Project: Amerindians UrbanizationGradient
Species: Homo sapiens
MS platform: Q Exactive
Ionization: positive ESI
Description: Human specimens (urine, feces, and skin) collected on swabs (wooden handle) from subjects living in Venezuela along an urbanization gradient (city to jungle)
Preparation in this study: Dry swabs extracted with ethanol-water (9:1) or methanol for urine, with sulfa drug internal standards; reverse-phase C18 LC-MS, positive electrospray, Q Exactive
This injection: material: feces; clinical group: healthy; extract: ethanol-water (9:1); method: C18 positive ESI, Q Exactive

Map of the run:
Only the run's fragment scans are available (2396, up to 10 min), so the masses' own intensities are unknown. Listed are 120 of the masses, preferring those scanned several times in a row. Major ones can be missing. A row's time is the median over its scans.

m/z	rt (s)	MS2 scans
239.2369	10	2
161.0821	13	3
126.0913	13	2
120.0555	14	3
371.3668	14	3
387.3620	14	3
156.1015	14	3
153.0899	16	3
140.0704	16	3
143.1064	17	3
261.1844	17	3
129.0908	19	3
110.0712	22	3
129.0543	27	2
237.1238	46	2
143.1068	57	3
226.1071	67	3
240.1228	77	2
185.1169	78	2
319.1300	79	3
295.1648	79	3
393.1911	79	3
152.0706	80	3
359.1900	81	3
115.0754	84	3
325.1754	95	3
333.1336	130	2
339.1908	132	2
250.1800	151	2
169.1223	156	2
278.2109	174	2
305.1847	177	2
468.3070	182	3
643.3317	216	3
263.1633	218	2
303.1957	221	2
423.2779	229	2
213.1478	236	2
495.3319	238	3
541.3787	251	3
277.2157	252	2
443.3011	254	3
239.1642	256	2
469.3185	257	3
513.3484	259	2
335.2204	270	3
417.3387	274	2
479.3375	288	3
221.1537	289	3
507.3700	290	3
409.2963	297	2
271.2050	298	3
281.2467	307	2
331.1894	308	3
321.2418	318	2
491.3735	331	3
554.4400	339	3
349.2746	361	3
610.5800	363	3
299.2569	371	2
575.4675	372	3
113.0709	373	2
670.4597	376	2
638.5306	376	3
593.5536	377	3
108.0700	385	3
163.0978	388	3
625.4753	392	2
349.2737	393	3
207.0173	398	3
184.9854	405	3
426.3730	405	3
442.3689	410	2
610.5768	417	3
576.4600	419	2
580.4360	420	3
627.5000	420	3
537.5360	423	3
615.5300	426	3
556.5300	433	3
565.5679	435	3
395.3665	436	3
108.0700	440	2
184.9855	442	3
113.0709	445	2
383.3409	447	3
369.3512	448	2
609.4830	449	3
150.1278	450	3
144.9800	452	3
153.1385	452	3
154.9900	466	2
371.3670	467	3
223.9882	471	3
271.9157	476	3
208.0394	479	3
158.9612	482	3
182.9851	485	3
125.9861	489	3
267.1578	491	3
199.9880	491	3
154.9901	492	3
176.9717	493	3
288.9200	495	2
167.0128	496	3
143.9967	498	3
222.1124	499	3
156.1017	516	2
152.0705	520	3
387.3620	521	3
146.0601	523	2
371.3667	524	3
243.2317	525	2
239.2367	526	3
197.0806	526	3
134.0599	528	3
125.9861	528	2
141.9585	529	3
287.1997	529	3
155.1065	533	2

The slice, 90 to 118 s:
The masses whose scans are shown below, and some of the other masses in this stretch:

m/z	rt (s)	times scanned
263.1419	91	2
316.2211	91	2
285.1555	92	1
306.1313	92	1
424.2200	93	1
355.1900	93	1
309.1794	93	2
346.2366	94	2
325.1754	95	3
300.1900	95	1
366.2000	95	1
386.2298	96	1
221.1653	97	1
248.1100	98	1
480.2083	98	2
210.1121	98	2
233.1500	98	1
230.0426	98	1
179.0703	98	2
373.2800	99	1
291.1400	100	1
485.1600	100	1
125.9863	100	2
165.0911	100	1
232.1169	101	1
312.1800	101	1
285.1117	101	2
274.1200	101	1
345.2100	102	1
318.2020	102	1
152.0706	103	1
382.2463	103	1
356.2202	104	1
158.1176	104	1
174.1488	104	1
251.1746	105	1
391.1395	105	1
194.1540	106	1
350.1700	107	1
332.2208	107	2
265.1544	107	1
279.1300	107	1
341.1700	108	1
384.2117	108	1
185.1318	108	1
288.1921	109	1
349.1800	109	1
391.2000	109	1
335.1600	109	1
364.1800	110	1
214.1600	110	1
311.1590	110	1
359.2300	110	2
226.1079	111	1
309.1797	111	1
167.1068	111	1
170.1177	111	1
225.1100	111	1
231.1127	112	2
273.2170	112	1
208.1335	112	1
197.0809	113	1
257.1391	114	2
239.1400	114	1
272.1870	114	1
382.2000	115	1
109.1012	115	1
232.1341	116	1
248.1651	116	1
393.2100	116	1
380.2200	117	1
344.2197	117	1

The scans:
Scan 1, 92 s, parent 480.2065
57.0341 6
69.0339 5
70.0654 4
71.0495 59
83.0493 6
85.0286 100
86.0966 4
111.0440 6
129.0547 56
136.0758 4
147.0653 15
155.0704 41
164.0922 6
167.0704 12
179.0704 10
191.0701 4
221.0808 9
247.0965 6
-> Ion C20H34NO12+, likely [M+NH4]+ of C20H30O12; structure open. Estimated probability 0.98. Class: Organooxygen compounds.
Annotated peaks: m/z 57.0341 C3H5O+ | m/z 69.0339 C4H5O+ | m/z 71.0495 C4H7O+ | m/z 83.0493 C5H7O+ | m/z 85.0286 C4H5O2+ | m/z 111.0440 C6H7O2+ | m/z 129.0547 C6H9O3+ | m/z 147.0653 C6H11O4+ | m/z 155.0704 C8H11O3+ | m/z 164.0922 C6H14NO4+ | m/z 167.0704 C9H11O3+ | m/z 179.0704 C10H11O3+ | m/z 221.0808 C12H13O4+ | m/z 247.0965 C14H15O4+
Ranked candidates for C20H30O12 [M+NH4]+: COc1ccc(OC2OC(COC3OC(C)C(O)C(O)C3O)C(O)C(O)C2O)cc1OC (0.11) | COc1ccc(OC2OC(CO)C(O)C(O)C2OC2OC(C)C(O)C(O)C2O)cc1OC (in silico) (0.07) | COc1ccc(OC2OC(COC3OC(C)C(O)C(O)C3O)C(O)C(O)C2O)c(OC)c1 (in silico) (0.03) | other (0.79)

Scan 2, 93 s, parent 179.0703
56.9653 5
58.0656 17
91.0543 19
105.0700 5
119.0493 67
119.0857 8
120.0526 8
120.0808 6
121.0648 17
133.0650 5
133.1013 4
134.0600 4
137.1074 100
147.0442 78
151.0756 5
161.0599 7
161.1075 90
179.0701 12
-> The ion is C10H11O3+.

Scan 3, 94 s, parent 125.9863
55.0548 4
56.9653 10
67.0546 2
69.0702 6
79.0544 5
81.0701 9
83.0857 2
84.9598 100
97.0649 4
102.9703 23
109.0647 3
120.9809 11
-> Reads as calcium adduct ion (CaC3H4NO2+). Estimated probability 0.65.

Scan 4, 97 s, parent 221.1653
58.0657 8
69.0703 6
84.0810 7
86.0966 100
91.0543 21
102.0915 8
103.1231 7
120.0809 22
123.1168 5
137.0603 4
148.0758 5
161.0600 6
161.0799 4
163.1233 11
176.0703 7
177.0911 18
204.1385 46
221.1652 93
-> Ion C13H21N2O+, likely [M+H]+ of C13H20N2O; structure open. Estimated probability 0.94. Class: Benzene and substituted derivatives.
Annotated peaks: m/z 58.0657 C3H8N+ | m/z 69.0703 C5H9+ | m/z 84.0810 C5H10N+ | m/z 86.0966 C5H12N+ | m/z 91.0543 C7H7+ | m/z 102.0915 C5H12NO+ | m/z 103.1231 C5H15N2+ | m/z 120.0809 C8H10N+ | m/z 123.1168 C9H15+ | m/z 148.0758 C9H10NO+ | m/z 163.1233 C10H15N2+ | m/z 204.1385 C13H18NO+ | m/z 221.1652 C13H21N2O+ (precursor)
Ranked candidates for C13H20N2O [M+H]+: N-(5-aminopentyl)-2-phenylacetamide, NCCCCCNC(=O)Cc1ccccc1 (in silico) (0.23) | other (0.77)

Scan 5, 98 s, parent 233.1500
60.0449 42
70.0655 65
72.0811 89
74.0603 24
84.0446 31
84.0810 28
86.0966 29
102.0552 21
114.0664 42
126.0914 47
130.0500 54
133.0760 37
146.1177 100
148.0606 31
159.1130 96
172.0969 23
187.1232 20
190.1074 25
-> Best ion formula, uncertain: C10H21N2O4+. Estimated probability 0.64.
Annotated peaks: m/z 60.0449 C2H6NO+ | m/z 70.0655 C4H8N+ | m/z 72.0811 C4H10N+ | m/z 74.0603 C3H8NO+ | m/z 84.0446 C4H6NO+ | m/z 84.0810 C5H10N+ | m/z 86.0966 C5H12N+ | m/z 102.0552 C4H8NO2+ | m/z 126.0914 C7H12NO+ | m/z 130.0500 C5H8NO3+ | m/z 133.0760 C8H9N2+ | m/z 146.1177 C7H16NO2+ | m/z 148.0606 C5H10NO4+ | m/z 159.1130 C7H15N2O2+ | m/z 172.0969 C8H14NO3+ | m/z 190.1074 C8H16NO4+

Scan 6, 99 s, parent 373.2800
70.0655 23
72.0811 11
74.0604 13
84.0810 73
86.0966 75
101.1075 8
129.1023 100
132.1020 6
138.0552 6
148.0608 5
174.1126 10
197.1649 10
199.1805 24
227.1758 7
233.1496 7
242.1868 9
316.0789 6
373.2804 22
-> Ion C18H37N4O4+, likely [M+H]+ of C18H36N4O4; structure open. Estimated probability 0.97. Class: Polypeptides.
Annotated peaks: m/z 70.0655 C4H8N+ | m/z 72.0811 C4H10N+ | m/z 74.0604 C3H8NO+ | m/z 84.0810 C5H10N+ | m/z 86.0966 C5H12N+ | m/z 101.1075 C5H13N2+ | m/z 129.1023 C6H13N2O+ | m/z 132.1020 C6H14NO2+ | m/z 138.0552 C7H8NO2+ | m/z 148.0608 C5H10NO4+ | m/z 174.1126 C8H16NO3+ | m/z 197.1649 C11H21N2O+ | m/z 199.1805 C11H23N2O+ | m/z 227.1758 C12H23N2O2+ | m/z 233.1496 C10H21N2O4+ | m/z 242.1868 C12H24N3O2+ | m/z 373.2804 C18H37N4O4+ (precursor)
Ranked candidates for C18H36N4O4 [M+H]+: Lys-Leu-Leu, CC(C)CC(NC(=O)C(CC(C)C)NC(=O)C(N)CCCCN)C(=O)O (0.08) | Lys-Leu-Ile, CCC(C)C(NC(=O)C(CC(C)C)NC(=O)C(N)CCCCN)C(=O)O (0.04) | Lys-Ile-Leu, CCC(C)C(NC(=O)C(N)CCCCN)C(=O)NC(CC(C)C)C(=O)O (0.04) | Lys-Ile-Ile, CCC(C)C(NC(=O)C(NC(=O)C(N)CCCCN)C(C)CC)C(=O)O (0.04) | other (0.80)

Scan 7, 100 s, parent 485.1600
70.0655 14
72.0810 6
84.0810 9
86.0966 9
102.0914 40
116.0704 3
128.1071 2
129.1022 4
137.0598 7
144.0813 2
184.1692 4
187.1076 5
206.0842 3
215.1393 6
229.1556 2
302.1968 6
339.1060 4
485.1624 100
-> Appears at about the same time as scan 1, and together they fit one molecule, C20H30O12, as [M+NH4]+ there and [M+Na]+ here. Without that clue: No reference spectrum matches. Tentative formulas, best first: C17H29N2O14+, score 0.23. Low-mass fragments fit 116.0704 C5H10NO2+, 86.0966 C5H12N+, 84.0810 C5H10N+, 72.0810 C4H10N+, 70.0655 C4H8N+.

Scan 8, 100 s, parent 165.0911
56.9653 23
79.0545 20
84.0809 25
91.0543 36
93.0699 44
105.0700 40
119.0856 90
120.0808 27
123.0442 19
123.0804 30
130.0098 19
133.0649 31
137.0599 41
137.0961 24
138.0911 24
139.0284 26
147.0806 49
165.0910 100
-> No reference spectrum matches. No formula scored well. Mass differences fit H2O to 147.0806, C2H4 to 137.0599, CH2O2 to 119.0856, C2H4O2 to 105.0700. Low-mass fragments fit 120.0808 C8H10N+, 119.0856 C9H11+, 105.0700 C8H9+, 93.0699 C7H9+, 91.0543 C7H7+, 84.0809 C5H10N+, 79.0545 C6H7+.

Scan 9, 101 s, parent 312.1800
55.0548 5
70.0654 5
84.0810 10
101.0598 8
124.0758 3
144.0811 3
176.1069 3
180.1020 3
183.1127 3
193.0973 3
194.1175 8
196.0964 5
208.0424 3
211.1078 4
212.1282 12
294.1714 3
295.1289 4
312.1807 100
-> Best ion formula, uncertain: C16H26NO5+. The call may need more than this one scan. Estimated probability 0.53.
Annotated peaks: m/z 55.0548 C4H7+ | m/z 70.0654 C4H8N+ | m/z 84.0810 C5H10N+ | m/z 101.0598 C5H9O2+ | m/z 124.0758 C7H10NO+ | m/z 144.0811 C10H10N+ | m/z 176.1069 C11H14NO+ | m/z 180.1020 C10H14NO2+ | m/z 194.1175 C11H16NO2+ | m/z 196.0964 C10H14NO3+ | m/z 212.1282 C11H18NO3+ | m/z 294.1714 C16H24NO4+ | m/z 312.1807 C16H26NO5+ (precursor)

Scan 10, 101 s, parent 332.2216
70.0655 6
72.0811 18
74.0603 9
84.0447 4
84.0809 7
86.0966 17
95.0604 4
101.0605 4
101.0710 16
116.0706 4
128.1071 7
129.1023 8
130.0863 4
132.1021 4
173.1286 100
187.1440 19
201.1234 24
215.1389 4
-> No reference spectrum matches. No formula scored well. Low-mass fragments fit 101.0710 C4H9N2O+, 86.0966 C5H12N+, 84.0809 C5H10N+, 74.0603 C3H8NO+, 72.0811 C4H10N+, 70.0655 C4H8N+.

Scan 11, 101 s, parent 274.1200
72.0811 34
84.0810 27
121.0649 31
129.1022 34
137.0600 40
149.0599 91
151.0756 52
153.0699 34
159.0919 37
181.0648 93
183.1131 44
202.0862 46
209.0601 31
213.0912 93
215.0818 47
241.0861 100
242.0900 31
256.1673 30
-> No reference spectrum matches. Tentative formulas, best first: C12H21NO4P+, score 0.28. Low-mass fragments fit 84.0810 C5H10N+, 72.0811 C4H10N+.

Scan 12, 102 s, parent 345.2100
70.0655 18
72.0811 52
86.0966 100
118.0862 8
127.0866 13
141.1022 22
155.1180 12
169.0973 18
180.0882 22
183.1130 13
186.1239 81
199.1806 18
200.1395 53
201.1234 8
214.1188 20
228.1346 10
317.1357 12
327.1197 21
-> Ion C15H29N4O5+, likely [M+H]+ of C15H28N4O5; structure open. Estimated probability 0.97.
Annotated peaks: m/z 70.0655 C4H8N+ | m/z 72.0811 C4H10N+ | m/z 86.0966 C5H12N+ | m/z 118.0862 C5H12NO2+ | m/z 127.0866 C6H11N2O+ | m/z 141.1022 C7H13N2O+ | m/z 155.1180 C8H15N2O+ | m/z 169.0973 C8H13N2O2+ | m/z 180.0882 C9H12N2O2+• | m/z 183.1130 C9H15N2O2+ | m/z 186.1239 C8H16N3O2+ | m/z 199.1806 C11H23N2O+ | m/z 200.1395 C9H18N3O2+ | m/z 201.1234 C9H17N2O3+ | m/z 214.1188 C9H16N3O3+ | m/z 228.1346 C10H18N3O3+

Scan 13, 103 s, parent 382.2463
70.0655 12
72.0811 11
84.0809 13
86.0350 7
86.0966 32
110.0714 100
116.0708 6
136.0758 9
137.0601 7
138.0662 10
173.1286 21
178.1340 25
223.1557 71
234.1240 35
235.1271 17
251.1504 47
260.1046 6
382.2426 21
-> Ion C18H32N5O4+, likely [M+H]+ of C18H31N5O4; structure open. Estimated probability 0.97. Class: Polypeptides.
Annotated peaks: m/z 70.0655 C4H8N+ | m/z 72.0811 C4H10N+ | m/z 84.0809 C5H10N+ | m/z 86.0966 C5H12N+ | m/z 110.0714 C5H8N3+ | m/z 116.0708 C5H10NO2+ | m/z 136.0758 C8H10NO+ | m/z 137.0601 C8H9O2+ | m/z 138.0662 C6H8N3O+ | m/z 173.1286 C8H17N2O2+ | m/z 178.1340 C10H16N3+ | m/z 223.1557 C11H19N4O+ | m/z 234.1240 C12H16N3O2+ | m/z 251.1504 C12H19N4O2+ | m/z 382.2426 C18H32N5O4+ (precursor)
Ranked candidates for C18H31N5O4 [M+H]+: CCC(C)C(NC(=O)C(NC(=O)C(N)Cc1cnc[nH]1)C(C)CC)C(=O)O (0.06) | CC(C)CC(NC(=O)C(CC(C)C)NC(=O)C(N)Cc1cnc[nH]1)C(=O)O (0.04) | other (0.90)

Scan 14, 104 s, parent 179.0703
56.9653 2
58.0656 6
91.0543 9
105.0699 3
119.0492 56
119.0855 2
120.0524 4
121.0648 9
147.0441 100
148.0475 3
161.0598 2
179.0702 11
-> Tentatively Methyl 4-hydroxycinnamate, COC(=O)C=Cc1ccc(O)cc1 (C10H10O3, [M+H]+). Estimated probability 0.65. Class: Cinnamic acids and derivatives.
Annotated peaks: m/z 91.0543 C7H7+ | m/z 119.0492 C8H7O+ | m/z 121.0648 C8H9O+ | m/z 147.0441 C9H7O2+ | m/z 179.0702 C10H11O3+ (precursor)
Ranked candidates for C10H10O3 [M+H]+: Methyl 4-hydroxycinnamate, COC(=O)C=Cc1ccc(O)cc1 (0.65) | methyl (2E)-3-(3-hydroxyphenyl)acrylate, COC(=O)C=Cc1cccc(O)c1 (0.04) | other (0.31)

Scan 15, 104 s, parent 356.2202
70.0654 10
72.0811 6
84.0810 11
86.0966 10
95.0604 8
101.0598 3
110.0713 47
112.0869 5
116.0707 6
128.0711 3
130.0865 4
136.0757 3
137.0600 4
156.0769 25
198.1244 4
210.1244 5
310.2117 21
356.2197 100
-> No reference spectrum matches. Tentative formulas, best first: C17H30N3O5+, score 0.16. Low-mass fragments fit 116.0707 C5H10NO2+, 95.0604 C5H7N2+, 86.0966 C5H12N+, 84.0810 C5H10N+, 72.0811 C4H10N+, 70.0654 C4H8N+.

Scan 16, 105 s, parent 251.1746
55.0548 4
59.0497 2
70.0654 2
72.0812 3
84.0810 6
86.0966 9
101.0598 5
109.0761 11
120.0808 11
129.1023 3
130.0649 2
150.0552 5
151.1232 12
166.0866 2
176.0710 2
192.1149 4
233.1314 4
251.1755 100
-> Best ion formula, uncertain: C14H23N2O2+. Estimated probability 0.80.
Annotated peaks: m/z 55.0548 C4H7+ | m/z 59.0497 C3H7O+ | m/z 70.0654 C4H8N+ | m/z 72.0812 C4H10N+ | m/z 84.0810 C5H10N+ | m/z 86.0966 C5H12N+ | m/z 101.0598 C5H9O2+ | m/z 109.0761 C6H9N2+ | m/z 120.0808 C8H10N+ | m/z 129.1023 C6H13N2O+ | m/z 130.0649 C9H8N+ | m/z 150.0552 C8H8NO2+ | m/z 151.1232 C9H15N2+ | m/z 166.0866 C9H12NO2+ | m/z 192.1149 C12H16O2+• | m/z 251.1755 C14H23N2O2+ (precursor)

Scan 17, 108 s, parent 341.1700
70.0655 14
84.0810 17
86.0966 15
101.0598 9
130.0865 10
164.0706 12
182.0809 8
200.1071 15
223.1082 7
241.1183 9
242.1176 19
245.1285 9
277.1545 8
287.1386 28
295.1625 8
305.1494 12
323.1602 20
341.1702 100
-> Ion C16H25N2O6+, likely [M+H]+ of C16H24N2O6; structure open. Estimated probability 0.98.
Annotated peaks: m/z 70.0655 C4H8N+ | m/z 84.0810 C5H10N+ | m/z 86.0966 C5H12N+ | m/z 101.0598 C5H9O2+ | m/z 130.0865 C6H12NO2+ | m/z 164.0706 C9H10NO2+ | m/z 182.0809 C9H12NO3+ | m/z 200.1071 C13H14NO+ | m/z 223.1082 C11H15N2O3+ | m/z 241.1183 C11H17N2O4+ | m/z 242.1176 C15H16NO2+ | m/z 245.1285 C14H17N2O2+ | m/z 277.1545 C15H21N2O3+ | m/z 287.1386 C16H19N2O3+ | m/z 305.1494 C16H21N2O4+ | m/z 323.1602 C16H23N2O5+ | m/z 341.1702 C16H25N2O6+ (precursor)
Ranked candidates for C16H24N2O6 [M+H]+: Miridesap, O=C(O)C1CCCN1C(=O)CCCCC(=O)N1CCCC1C(=O)O (0.28) | CC(C)C(C(=O)O)N1C(=O)C=C(CC(N)CCCCC(=O)O)C1=O (0.09) | CC12C(=O)N(C(CCCCN)C(=O)O)C(=O)C1(C)C1OC2CC1O (in silico) (0.04) | CC12C(=O)N(C(CCCCN)C(=O)O)C(=O)C1(CO)C1CCC2O1 (in silico) (0.03) | other (0.56)

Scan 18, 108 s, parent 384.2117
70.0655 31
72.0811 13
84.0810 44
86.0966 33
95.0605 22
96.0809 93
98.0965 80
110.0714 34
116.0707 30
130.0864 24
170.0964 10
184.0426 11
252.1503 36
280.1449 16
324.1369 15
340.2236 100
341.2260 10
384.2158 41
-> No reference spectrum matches. Tentative formulas, best first: C18H30N3O6+, score 0.15. Mass differences fit CO2 to 340.2236. Low-mass fragments fit 170.0964 C12H12N+, 116.0707 C5H10NO2+, 98.0965 C6H12N+, 96.0809 C6H10N+, 95.0605 C5H7N2+, 86.0966 C5H12N+, 84.0810 C5H10N+, 72.0811 C4H10N+, 70.0655 C4H8N+.

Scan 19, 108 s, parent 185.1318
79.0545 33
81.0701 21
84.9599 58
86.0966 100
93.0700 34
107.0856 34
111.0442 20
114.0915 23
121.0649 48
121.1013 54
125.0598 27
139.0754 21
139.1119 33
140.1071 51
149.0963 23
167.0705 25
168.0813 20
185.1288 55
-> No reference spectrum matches. No formula scored well. Mass differences fit C6H6 to 107.0856. Low-mass fragments fit 107.0856 C8H11+, 93.0700 C7H9+, 81.0701 C6H9+, 79.0545 C6H7+.

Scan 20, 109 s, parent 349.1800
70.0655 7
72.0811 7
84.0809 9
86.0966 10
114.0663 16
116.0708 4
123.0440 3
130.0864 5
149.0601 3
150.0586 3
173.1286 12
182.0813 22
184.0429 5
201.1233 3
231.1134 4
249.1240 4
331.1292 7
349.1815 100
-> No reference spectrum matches. No formula scored well. Low-mass fragments fit 116.0708 C5H10NO2+, 86.0966 C5H12N+, 84.0809 C5H10N+, 72.0811 C4H10N+, 70.0655 C4H8N+.

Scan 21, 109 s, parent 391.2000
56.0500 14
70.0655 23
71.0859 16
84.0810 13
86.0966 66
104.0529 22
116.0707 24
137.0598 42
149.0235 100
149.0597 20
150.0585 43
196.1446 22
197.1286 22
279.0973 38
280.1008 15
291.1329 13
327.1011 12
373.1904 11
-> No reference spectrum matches. Tentative formulas, best first: C16H31N4O5S+, score 0.24. Mass differences fit H2O to 373.1904. Low-mass fragments fit 116.0707 C5H10NO2+, 86.0966 C5H12N+, 84.0810 C5H10N+, 71.0859 C5H11+, 70.0655 C4H8N+, 56.0500 C3H6N+.

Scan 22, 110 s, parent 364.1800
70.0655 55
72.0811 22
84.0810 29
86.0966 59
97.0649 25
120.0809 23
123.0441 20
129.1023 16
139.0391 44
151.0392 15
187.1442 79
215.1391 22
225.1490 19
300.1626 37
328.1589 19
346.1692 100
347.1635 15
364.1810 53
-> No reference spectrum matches. No formula scored well. Mass differences fit H2O to 346.1692, 2 H2O to 328.1589, CH2O2 + H2O to 300.1626. Low-mass fragments fit 120.0809 C8H10N+, 86.0966 C5H12N+, 84.0810 C5H10N+, 72.0811 C4H10N+, 70.0655 C4H8N+.

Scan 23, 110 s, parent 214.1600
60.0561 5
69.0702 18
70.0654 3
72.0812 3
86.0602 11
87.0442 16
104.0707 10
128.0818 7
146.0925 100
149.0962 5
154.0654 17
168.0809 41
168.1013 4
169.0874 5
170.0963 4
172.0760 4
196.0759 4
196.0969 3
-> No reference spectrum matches. No formula scored well. Low-mass fragments fit 69.0702 C5H9+.

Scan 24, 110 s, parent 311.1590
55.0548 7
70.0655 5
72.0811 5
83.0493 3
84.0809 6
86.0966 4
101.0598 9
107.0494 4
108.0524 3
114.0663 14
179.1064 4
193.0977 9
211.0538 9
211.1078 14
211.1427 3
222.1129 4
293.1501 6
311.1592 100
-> Best ion formula, uncertain: C15H23N2O5+. Another ion of the same compound would help confirm this. Estimated probability 0.54.
Annotated peaks: m/z 55.0548 C4H7+ | m/z 70.0655 C4H8N+ | m/z 72.0811 C4H10N+ | m/z 83.0493 C5H7O+ | m/z 84.0809 C5H10N+ | m/z 86.0966 C5H12N+ | m/z 101.0598 C5H9O2+ | m/z 107.0494 C7H7O+ | m/z 179.1064 C11H15O2+ | m/z 193.0977 C10H13N2O2+ | m/z 211.1078 C10H15N2O3+ | m/z 211.1427 C11H19N2O2+ | m/z 222.1129 C12H16NO3+ | m/z 293.1501 C15H21N2O4+ | m/z 311.1592 C15H23N2O5+ (precursor)

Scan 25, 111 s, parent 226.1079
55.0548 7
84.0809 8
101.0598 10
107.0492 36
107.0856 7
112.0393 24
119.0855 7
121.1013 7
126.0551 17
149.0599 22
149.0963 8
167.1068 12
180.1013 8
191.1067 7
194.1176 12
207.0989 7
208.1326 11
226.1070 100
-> Best ion formula, uncertain: C11H16NO4+. Estimated probability 0.81.
Annotated peaks: m/z 55.0548 C4H7+ | m/z 84.0809 C5H10N+ | m/z 101.0598 C5H9O2+ | m/z 107.0492 C7H7O+ | m/z 107.0856 C8H11+ | m/z 112.0393 C5H6NO2+ | m/z 119.0855 C9H11+ | m/z 126.0551 C6H8NO2+ | m/z 149.0599 C9H9O2+ | m/z 149.0963 C10H13O+ | m/z 167.1068 C10H15O2+ | m/z 180.1013 C10H14NO2+ | m/z 226.1070 C11H16NO4+ (precursor)

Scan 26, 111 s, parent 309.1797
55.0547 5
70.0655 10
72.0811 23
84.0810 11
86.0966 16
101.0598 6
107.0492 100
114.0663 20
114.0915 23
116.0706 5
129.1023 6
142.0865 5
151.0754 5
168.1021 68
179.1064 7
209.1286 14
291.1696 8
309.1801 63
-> Ion C16H25N2O4+, likely [M+H]+ of C16H24N2O4; structure open. Estimated probability 0.84. Class: Carboxylic acids and derivatives.
Annotated peaks: m/z 55.0547 C4H7+ | m/z 70.0655 C4H8N+ | m/z 72.0811 C4H10N+ | m/z 84.0810 C5H10N+ | m/z 86.0966 C5H12N+ | m/z 101.0598 C5H9O2+ | m/z 107.0492 C7H7O+ | m/z 114.0915 C6H12NO+ | m/z 129.1023 C6H13N2O+ | m/z 142.0865 C7H12NO2+ | m/z 151.0754 C9H11O2+ | m/z 168.1021 C9H14NO2+ | m/z 179.1064 C11H15O2+ | m/z 209.1286 C11H17N2O2+ | m/z 291.1696 C16H23N2O3+ | m/z 309.1801 C16H25N2O4+ (precursor)
Ranked candidates for C16H24N2O4 [M+H]+: CC(=O)NC(C(=O)NC(CO)Cc1ccc(O)cc1)C(C)C (in silico) (0.19) | other (0.81)

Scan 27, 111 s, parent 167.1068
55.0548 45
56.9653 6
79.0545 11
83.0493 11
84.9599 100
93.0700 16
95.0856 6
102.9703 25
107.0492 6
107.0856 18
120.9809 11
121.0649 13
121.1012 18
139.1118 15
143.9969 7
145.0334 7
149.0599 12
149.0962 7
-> Ion C10H15O2+, likely [M+H]+ of C10H14O2; structure open. Much of the strong signal is not assigned to this ion.

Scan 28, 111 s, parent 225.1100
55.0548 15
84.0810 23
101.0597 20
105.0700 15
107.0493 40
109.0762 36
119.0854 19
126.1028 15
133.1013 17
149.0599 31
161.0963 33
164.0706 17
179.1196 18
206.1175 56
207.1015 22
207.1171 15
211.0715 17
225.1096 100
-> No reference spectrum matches. No formula scored well. Low-mass fragments fit 119.0854 C9H11+, 109.0762 C6H9N2+, 84.0810 C5H10N+, 55.0548 C4H7+.

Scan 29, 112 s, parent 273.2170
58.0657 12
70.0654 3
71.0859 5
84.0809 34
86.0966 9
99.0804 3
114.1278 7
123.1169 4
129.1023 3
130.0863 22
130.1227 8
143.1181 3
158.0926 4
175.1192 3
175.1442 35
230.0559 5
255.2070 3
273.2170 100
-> Ion C14H29N2O3+, likely [M+H]+ of C14H28N2O3; structure open. Estimated probability 0.90. Class: Carboxylic acids and derivatives.
Annotated peaks: m/z 58.0657 C3H8N+ | m/z 70.0654 C4H8N+ | m/z 71.0859 C5H11+ | m/z 84.0809 C5H10N+ | m/z 86.0966 C5H12N+ | m/z 99.0804 C6H11O+ | m/z 114.1278 C7H16N+ | m/z 123.1169 C9H15+ | m/z 129.1023 C6H13N2O+ | m/z 130.0863 C6H12NO2+ | m/z 130.1227 C7H16NO+ | m/z 143.1181 C7H15N2O+ | m/z 175.1442 C8H19N2O2+ | m/z 255.2070 C14H27N2O2+ | m/z 273.2170 C14H29N2O3+ (precursor)
Ranked candidates for C14H28N2O3 [M+H]+: CCCCCC(=O)NC(CCCCN(C)C)C(=O)O (in silico) (0.16) | Lys-C8:0, CCCCCCCC(=O)NC(CCCCN)C(=O)O (0.05) | other (0.79)

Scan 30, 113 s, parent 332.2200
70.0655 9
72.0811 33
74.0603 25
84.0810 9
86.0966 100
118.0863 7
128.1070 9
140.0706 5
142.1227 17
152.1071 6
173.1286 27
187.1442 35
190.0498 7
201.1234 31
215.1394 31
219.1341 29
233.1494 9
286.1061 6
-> Tentatively Ile-Thr-Val, CCC(C)C(N)C(=O)NC(C(=O)NC(C(=O)O)C(C)C)C(C)O or a related isomer (C15H29N3O5, [M+H]+). Estimated probability 0.52. Class: Polypeptides.
Annotated peaks: m/z 70.0655 C4H8N+ | m/z 72.0811 C4H10N+ | m/z 74.0603 C3H8NO+ | m/z 84.0810 C5H10N+ | m/z 86.0966 C5H12N+ | m/z 118.0863 C5H12NO2+ | m/z 128.1070 C7H14NO+ | m/z 140.0706 C7H10NO2+ | m/z 142.1227 C8H16NO+ | m/z 152.1071 C9H14NO+ | m/z 173.1286 C8H17N2O2+ | m/z 187.1442 C9H19N2O2+ | m/z 201.1234 C9H17N2O3+ | m/z 215.1394 C10H19N2O3+ | m/z 219.1341 C9H19N2O4+ | m/z 233.1494 C10H21N2O4+
Ranked candidates for C15H29N3O5 [M+H]+: Ile-Thr-Val, CCC(C)C(N)C(=O)NC(C(=O)NC(C(=O)O)C(C)C)C(C)O (0.41) | Leu-Thr-Val, CC(C)CC(N)C(=O)NC(C(=O)NC(C(=O)O)C(C)C)C(C)O (0.07) | other (0.52)

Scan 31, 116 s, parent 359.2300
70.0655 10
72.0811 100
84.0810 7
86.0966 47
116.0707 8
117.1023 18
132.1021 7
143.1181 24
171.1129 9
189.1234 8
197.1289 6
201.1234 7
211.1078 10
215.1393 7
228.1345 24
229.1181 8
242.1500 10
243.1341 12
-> Tentatively Leu-Gln-Val, CC(C)CC(N)C(=O)NC(CCC(N)=O)C(=O)NC(C(=O)O)C(C)C or a related isomer (C16H30N4O5, [M+H]+). Estimated probability 0.52.
Annotated peaks: m/z 70.0655 C4H8N+ | m/z 72.0811 C4H10N+ | m/z 84.0810 C5H10N+ | m/z 86.0966 C5H12N+ | m/z 116.0707 C5H10NO2+ | m/z 117.1023 C5H13N2O+ | m/z 132.1021 C6H14NO2+ | m/z 143.1181 C7H15N2O+ | m/z 171.1129 C8H15N2O2+ | m/z 189.1234 C8H17N2O3+ | m/z 197.1289 C10H17N2O2+ | m/z 201.1234 C9H17N2O3+ | m/z 211.1078 C10H15N2O3+ | m/z 215.1393 C10H19N2O3+ | m/z 228.1345 C10H18N3O3+ | m/z 229.1181 C10H17N2O4+ | m/z 242.1500 C11H20N3O3+ | m/z 243.1341 C11H19N2O4+
Ranked candidates for C16H30N4O5 [M+H]+: Leu-Gln-Val, CC(C)CC(N)C(=O)NC(CCC(N)=O)C(=O)NC(C(=O)O)C(C)C (0.07) | Val-Gln-Ile, CCC(C)C(NC(=O)C(CCC(N)=O)NC(=O)C(N)C(C)C)C(=O)O (0.05) | Val-Gln-Leu, CC(C)CC(NC(=O)C(CCC(N)=O)NC(=O)C(N)C(C)C)C(=O)O (0.04) | other (0.84)

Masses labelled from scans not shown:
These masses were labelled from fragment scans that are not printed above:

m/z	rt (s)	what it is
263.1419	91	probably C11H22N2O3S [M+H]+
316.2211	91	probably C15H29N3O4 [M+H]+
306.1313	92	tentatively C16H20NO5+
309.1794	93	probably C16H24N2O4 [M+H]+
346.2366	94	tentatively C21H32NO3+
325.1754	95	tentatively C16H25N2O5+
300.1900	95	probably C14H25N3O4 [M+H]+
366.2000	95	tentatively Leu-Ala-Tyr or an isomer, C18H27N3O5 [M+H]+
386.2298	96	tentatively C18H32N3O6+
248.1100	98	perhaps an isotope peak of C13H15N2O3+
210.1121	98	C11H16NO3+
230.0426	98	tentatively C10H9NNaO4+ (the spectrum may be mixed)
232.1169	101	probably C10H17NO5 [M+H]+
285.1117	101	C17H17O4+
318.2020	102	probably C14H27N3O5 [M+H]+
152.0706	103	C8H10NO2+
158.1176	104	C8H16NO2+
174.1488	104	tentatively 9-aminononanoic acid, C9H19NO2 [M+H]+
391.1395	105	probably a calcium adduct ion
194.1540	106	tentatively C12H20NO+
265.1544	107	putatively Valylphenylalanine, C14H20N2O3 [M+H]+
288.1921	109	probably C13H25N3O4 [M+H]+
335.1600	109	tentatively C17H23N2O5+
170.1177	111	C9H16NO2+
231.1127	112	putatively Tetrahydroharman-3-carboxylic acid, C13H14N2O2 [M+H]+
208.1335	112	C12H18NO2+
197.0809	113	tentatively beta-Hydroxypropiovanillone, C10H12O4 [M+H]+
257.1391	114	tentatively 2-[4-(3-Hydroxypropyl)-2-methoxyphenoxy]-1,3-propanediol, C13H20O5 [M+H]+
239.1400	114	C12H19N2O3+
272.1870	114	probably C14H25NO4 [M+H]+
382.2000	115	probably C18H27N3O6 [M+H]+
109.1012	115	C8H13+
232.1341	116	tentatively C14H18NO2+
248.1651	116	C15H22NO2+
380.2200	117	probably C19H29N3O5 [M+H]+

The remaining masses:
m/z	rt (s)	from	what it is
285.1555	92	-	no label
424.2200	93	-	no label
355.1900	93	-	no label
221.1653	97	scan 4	probably C13H20N2O [M+H]+
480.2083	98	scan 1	probably C20H30O12 [M+NH4]+
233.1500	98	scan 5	tentatively C10H21N2O4+
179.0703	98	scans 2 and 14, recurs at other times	tentatively Methyl 4-hydroxycinnamate, C10H10O3 [M+H]+ (perhaps background, or a peak's tail)
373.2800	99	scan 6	probably C18H36N4O4 [M+H]+
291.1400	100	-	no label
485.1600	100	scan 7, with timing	probably [M+Na]+ of the molecule that gives 480.2083 (C20H30O12)
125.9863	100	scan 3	probably a calcium adduct ion
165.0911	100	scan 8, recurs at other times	no label (perhaps background, or a peak's tail)
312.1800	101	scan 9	tentatively C16H26NO5+
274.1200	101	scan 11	no label
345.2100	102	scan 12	probably C15H28N4O5 [M+H]+
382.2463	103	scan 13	probably C18H31N5O4 [M+H]+
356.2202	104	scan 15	no label
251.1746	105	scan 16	tentatively C14H23N2O2+
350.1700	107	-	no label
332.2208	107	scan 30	tentatively Ile-Thr-Val or an isomer, C15H29N3O5 [M+H]+
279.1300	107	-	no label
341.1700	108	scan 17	probably C16H24N2O6 [M+H]+
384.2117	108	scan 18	no label
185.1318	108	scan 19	no label
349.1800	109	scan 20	no label
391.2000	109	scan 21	no label
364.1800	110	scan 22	no label
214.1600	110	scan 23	no label
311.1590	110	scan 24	tentatively C15H23N2O5+
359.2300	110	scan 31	tentatively Leu-Gln-Val or an isomer, C16H30N4O5 [M+H]+
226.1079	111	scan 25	tentatively C11H16NO4+
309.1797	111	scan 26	probably C16H24N2O4 [M+H]+
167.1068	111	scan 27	probably C10H14O2 [M+H]+ (the spectrum may be mixed)
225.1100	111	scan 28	no label
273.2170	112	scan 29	probably C14H28N2O3 [M+H]+
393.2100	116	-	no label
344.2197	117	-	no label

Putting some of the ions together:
- At 98 s, 2 masses probably come from one molecule, C20H30O12: 480.2083 [M+NH4]+ and 485.1600 [M+Na]+.